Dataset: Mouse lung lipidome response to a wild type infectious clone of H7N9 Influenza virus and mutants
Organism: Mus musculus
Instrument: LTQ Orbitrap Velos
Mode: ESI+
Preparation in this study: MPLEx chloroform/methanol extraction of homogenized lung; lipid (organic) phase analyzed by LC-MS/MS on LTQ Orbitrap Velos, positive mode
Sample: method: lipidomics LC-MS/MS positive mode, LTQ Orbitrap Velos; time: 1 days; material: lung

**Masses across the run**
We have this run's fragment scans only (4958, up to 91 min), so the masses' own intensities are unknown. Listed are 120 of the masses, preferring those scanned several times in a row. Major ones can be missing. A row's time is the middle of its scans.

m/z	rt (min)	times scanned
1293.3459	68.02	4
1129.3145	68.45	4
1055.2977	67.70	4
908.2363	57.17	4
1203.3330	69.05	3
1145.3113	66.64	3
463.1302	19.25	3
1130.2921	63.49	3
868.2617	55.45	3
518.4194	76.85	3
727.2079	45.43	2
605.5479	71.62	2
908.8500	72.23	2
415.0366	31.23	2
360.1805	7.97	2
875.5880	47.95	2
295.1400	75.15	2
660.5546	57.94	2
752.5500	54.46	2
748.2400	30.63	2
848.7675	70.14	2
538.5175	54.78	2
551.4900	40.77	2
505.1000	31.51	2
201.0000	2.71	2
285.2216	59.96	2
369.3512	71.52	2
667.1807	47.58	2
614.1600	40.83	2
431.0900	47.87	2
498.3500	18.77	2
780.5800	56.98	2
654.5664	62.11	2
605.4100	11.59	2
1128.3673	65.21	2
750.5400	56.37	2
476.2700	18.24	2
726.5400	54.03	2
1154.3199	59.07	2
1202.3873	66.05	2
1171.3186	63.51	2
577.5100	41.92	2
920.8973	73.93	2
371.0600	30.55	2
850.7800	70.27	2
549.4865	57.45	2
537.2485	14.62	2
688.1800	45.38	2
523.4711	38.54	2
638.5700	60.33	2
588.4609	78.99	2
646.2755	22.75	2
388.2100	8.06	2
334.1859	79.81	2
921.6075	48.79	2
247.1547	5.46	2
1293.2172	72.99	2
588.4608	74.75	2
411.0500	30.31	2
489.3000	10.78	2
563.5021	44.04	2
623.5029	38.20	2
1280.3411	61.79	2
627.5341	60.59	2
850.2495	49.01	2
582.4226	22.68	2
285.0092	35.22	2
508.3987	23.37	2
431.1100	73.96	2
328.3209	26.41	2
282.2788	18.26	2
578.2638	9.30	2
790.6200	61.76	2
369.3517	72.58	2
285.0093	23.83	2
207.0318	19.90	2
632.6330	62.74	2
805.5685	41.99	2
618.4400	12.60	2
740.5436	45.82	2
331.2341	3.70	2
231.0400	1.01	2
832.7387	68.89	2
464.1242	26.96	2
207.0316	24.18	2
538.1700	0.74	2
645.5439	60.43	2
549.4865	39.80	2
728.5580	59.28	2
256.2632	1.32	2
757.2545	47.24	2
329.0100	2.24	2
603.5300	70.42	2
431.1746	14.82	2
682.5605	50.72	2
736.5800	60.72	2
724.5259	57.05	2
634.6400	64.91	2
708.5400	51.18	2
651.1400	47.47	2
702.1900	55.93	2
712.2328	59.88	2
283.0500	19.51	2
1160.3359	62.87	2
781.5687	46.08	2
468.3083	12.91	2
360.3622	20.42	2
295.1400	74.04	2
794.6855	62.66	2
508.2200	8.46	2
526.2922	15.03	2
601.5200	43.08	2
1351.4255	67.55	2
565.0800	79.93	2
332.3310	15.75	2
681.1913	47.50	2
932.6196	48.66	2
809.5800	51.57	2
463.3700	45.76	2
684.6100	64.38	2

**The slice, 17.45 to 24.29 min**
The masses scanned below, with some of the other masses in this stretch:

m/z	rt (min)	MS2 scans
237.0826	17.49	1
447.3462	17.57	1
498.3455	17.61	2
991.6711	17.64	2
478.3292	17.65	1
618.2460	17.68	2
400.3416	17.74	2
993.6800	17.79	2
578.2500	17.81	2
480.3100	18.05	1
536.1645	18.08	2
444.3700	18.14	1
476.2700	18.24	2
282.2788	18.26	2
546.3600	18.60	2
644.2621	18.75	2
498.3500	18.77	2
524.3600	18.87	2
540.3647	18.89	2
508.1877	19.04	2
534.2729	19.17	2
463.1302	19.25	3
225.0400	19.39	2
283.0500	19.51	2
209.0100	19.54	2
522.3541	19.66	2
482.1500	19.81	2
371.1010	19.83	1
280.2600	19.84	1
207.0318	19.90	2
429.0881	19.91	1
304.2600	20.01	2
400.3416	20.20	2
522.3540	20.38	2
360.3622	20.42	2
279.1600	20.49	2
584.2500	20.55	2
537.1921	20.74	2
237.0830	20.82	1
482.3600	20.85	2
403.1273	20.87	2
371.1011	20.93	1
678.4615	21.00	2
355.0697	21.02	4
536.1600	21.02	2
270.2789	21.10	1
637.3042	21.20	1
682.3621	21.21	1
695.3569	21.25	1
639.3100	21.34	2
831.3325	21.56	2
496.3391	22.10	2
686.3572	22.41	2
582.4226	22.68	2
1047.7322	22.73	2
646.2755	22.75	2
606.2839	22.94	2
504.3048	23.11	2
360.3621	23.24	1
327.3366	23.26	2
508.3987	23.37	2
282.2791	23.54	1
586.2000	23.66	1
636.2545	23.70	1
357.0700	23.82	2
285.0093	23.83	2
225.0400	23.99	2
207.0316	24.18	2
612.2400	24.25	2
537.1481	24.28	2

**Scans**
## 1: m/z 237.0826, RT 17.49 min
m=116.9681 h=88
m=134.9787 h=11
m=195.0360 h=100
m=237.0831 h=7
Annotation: Reads as inorganic or metal-containing ion. Estimated probability 0.93.

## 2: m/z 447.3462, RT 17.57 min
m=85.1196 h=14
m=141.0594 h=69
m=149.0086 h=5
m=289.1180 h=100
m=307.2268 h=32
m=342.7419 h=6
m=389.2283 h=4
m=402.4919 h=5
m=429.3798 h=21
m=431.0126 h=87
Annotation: Best ion formula, uncertain: C28H47O4+. A better scan would help confirm this. Some main peaks are unassigned, so the spectrum may be mixed.

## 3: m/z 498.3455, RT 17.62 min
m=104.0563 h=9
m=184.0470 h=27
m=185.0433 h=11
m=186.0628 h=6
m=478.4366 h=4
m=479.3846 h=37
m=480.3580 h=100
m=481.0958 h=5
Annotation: Best ion formula, uncertain: C24H51NO7P+. What was isolated is the M+2 isotope of that ion.

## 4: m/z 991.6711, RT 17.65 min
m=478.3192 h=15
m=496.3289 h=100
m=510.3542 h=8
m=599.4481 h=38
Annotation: The ion is C48H101N2O14P2+. A better scan would help confirm this. Estimated probability 0.97.
Assigned peaks:
599.4481 = C29H63N2O10+
510.3542 = C25H53NO7P+

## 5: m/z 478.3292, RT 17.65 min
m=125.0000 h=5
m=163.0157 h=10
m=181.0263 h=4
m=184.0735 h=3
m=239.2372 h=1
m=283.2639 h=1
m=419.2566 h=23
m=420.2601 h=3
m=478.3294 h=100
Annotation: Probably LPC O-16:2, C24H48NO6P, as [M+H]+. Estimated probability 0.74.
Assigned peaks:
478.3294 = precursor
419.2566 = C21H40O6P+ (C3H9N lost)
283.2639 = C18H35O2+
239.2372 = C16H31O+
184.0735 = C5H15NO4P+
181.0263 = C5H10O5P+
163.0157 = C5H8O4P+
125.0000 = C2H6O4P+

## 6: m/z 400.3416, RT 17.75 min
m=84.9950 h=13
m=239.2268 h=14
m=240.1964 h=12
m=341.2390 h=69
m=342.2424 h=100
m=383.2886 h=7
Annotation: The ion is C23H46NO4+. A better scan would help confirm this. Some main peaks are unassigned, so the spectrum may be mixed.

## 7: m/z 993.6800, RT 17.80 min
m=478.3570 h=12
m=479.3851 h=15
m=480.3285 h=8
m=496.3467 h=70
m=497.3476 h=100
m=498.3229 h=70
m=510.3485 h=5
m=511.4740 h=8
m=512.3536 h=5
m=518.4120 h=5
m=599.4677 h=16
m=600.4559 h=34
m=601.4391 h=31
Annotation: Best ion formula, uncertain: C48H101N2O14P2+. What was isolated is the M+2 isotope of that ion. Estimated probability 0.71.

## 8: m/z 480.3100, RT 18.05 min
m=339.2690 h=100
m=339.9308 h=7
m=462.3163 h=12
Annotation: Tentative formulas, best first: C30H42NO4+, score 0.34.

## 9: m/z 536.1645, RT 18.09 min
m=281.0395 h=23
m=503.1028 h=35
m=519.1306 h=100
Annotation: Reads as siloxane background ion. A better scan would help confirm this. Estimated probability 0.93.

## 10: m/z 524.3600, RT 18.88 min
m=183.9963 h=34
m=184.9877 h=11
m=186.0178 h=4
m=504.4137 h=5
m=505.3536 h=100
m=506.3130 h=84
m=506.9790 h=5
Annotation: Best ion formula, uncertain: C26H53NO7P+. What was isolated is the M+2 isotope of that ion.

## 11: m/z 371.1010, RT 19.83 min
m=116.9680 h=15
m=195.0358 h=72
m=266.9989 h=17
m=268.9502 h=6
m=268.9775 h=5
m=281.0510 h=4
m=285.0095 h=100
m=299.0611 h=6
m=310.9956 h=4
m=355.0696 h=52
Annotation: Reads as siloxane background ion. Estimated probability 0.95.

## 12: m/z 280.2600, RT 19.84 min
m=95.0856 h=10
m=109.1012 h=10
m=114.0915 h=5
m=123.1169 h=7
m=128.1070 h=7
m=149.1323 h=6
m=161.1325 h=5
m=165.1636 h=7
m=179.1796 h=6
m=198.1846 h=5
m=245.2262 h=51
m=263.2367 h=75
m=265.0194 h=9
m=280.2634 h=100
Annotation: Best ion formula, uncertain: C18H34NO+. Estimated probability 0.76.
Assigned peaks:
280.2634 = precursor
263.2367 = C18H31O+ (NH3 lost)
245.2262 = C18H29+ (H2O + NH3 lost)
198.1846 = C12H24NO+ (C6H10 lost)
179.1796 = C13H23+
165.1636 = C12H21+
149.1323 = C11H17+
128.1070 = C7H14NO+
123.1169 = C9H15+
114.0915 = C6H12NO+
109.1012 = C8H13+
95.0856 = C7H11+

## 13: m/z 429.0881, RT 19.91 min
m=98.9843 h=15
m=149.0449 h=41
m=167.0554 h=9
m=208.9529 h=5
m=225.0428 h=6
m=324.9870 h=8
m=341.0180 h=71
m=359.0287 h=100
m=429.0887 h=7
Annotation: Reads as siloxane background ion. Estimated probability 0.95.

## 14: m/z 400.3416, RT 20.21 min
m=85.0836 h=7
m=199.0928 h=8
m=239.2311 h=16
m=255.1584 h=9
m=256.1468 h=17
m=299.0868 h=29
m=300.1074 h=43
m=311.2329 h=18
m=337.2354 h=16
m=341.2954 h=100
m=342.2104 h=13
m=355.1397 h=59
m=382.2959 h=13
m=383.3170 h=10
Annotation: Best ion formula, uncertain: C23H46NO4+. Some main peaks are unassigned, so the spectrum may be mixed.

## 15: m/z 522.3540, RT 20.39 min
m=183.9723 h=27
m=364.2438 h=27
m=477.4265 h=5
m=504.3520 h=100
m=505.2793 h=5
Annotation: The ion is C26H53NO7P+. A better scan would help confirm this. Some main peaks are unassigned, so the spectrum may be mixed.

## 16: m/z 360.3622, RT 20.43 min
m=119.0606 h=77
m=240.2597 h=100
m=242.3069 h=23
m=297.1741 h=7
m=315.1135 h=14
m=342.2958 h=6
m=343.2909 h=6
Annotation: The ion is C25H46N+. A better scan would help confirm this. Some main peaks are unassigned, so the spectrum may be mixed.

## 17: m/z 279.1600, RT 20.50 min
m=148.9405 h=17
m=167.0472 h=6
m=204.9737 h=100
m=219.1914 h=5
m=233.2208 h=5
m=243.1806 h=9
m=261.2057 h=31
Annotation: The ion is C16H23O4+. A better scan would help confirm this. Some main peaks are unassigned, so the spectrum may be mixed.

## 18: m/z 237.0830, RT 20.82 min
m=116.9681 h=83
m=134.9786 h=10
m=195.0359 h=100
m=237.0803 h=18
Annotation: Reads as inorganic or metal-containing ion. Estimated probability 0.93.

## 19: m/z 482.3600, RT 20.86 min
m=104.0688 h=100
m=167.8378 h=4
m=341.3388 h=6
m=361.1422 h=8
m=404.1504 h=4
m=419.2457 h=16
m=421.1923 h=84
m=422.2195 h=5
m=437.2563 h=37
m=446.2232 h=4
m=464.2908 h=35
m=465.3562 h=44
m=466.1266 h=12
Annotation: The ion is C24H53NO6P+. A better scan would help confirm this. Some main peaks are unassigned, so the spectrum may be mixed.

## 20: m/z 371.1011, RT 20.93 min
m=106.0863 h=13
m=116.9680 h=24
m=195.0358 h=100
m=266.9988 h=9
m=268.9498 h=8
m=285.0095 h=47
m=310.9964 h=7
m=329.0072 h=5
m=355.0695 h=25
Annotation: Reads as siloxane background ion. Estimated probability 0.95.

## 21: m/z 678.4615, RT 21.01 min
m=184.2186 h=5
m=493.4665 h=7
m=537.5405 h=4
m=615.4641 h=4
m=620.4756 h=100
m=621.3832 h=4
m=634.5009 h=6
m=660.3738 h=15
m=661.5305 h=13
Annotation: Tentative formulas, best first: C35H70NO7P2+, score 0.17.

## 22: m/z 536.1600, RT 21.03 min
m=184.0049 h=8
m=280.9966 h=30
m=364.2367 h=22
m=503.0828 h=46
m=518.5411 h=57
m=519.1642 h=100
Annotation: Reads as siloxane background ion. A better scan would help confirm this. Estimated probability 0.80.

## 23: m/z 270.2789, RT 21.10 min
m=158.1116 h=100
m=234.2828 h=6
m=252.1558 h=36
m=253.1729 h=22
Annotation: Best ion formula, uncertain: C17H36NO+. A better scan would help confirm this. Some main peaks are unassigned, so the spectrum may be mixed.

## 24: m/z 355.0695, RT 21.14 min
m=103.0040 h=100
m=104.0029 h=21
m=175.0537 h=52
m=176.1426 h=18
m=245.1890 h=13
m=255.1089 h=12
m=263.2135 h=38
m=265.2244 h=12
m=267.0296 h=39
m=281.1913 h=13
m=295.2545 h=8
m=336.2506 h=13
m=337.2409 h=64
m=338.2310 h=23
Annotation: Reads as siloxane background ion. A better scan would help confirm this. Estimated probability 0.93.

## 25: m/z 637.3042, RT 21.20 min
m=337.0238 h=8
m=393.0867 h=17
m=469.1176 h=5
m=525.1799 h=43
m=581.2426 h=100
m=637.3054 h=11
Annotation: Mass differences fit C4H8 to 581.2426. Tentative formulas, best first: C27H50NaO15+, score 0.40.

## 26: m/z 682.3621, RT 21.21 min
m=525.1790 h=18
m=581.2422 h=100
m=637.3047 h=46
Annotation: Mass differences fit C2H7N to 637.3047. Tentative formulas, best first: C31H56NO15+, score 0.74. If C31H56NO15+: fragment formulas: 637.3047 C29H49O15+, 581.2422 C25H41O15+, 525.1790 C21H33O15+.

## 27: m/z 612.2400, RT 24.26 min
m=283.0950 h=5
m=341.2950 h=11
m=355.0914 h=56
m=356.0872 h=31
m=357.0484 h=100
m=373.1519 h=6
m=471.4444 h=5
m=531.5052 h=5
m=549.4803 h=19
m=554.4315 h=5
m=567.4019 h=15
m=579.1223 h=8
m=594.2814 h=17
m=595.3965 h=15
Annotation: Reads as siloxane background ion. A better scan would help confirm this. Estimated probability 0.93.

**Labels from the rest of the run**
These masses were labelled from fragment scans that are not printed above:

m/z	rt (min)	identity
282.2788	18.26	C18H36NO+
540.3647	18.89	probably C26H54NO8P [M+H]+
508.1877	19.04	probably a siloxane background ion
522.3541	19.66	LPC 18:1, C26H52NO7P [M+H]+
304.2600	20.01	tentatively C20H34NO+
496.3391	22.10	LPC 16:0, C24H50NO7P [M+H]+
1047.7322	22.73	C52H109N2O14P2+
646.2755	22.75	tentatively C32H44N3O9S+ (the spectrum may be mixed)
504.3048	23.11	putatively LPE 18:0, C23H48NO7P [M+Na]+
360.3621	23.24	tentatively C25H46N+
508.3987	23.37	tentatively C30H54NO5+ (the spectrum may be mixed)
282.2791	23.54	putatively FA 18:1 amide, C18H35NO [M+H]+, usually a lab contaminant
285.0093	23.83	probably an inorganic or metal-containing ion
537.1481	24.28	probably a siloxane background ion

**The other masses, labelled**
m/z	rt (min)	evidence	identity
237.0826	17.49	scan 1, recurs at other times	probably an inorganic or metal-containing ion (perhaps background, or a peak's tail)
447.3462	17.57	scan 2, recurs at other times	tentatively C28H47O4+ (the spectrum may be mixed) (perhaps background, or a peak's tail)
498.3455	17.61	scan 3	perhaps an isotope peak of C24H51NO7P+
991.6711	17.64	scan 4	probably C48H101N2O14P2+
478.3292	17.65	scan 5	likely LPC O-16:2, C24H48NO6P [M+H]+
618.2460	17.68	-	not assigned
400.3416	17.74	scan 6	probably C23H46NO4+ (the spectrum may be mixed)
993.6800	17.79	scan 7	perhaps an isotope peak of C48H101N2O14P2+
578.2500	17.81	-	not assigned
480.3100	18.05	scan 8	not assigned
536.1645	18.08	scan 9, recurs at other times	probably a siloxane background ion (perhaps background, or a peak's tail)
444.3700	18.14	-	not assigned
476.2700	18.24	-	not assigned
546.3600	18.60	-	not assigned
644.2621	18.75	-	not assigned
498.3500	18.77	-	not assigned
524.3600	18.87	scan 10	perhaps an isotope peak of C26H53NO7P+
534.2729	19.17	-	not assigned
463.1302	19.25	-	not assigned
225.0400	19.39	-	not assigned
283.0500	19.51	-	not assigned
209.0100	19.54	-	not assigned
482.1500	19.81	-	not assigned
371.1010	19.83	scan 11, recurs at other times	probably a siloxane background ion (perhaps background, or a peak's tail)
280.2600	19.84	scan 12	tentatively C18H34NO+
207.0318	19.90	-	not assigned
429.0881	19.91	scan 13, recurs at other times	probably a siloxane background ion (perhaps background, or a peak's tail)
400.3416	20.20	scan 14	tentatively C23H46NO4+ (the spectrum may be mixed)
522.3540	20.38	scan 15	probably C26H53NO7P+ (the spectrum may be mixed)
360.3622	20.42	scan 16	probably C25H46N+ (the spectrum may be mixed)
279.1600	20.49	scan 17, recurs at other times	probably C16H23O4+ (the spectrum may be mixed) (perhaps background, or a peak's tail)
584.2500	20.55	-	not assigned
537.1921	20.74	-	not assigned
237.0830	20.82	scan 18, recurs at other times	probably an inorganic or metal-containing ion (perhaps background, or a peak's tail)
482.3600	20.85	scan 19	probably C24H53NO6P+ (the spectrum may be mixed)
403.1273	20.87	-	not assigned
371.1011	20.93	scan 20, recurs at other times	probably a siloxane background ion (perhaps background, or a peak's tail)
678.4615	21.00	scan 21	not assigned
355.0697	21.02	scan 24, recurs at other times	probably a siloxane background ion (perhaps background, or a peak's tail)
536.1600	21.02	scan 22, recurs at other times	probably a siloxane background ion (perhaps background, or a peak's tail)
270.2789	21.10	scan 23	tentatively C17H36NO+ (the spectrum may be mixed)
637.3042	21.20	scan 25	not assigned
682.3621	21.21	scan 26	not assigned
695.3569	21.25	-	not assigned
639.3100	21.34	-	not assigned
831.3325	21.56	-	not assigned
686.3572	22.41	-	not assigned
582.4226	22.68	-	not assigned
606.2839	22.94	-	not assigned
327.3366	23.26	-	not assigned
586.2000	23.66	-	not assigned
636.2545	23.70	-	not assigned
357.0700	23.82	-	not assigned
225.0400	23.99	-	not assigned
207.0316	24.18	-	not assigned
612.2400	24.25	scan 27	probably a siloxane background ion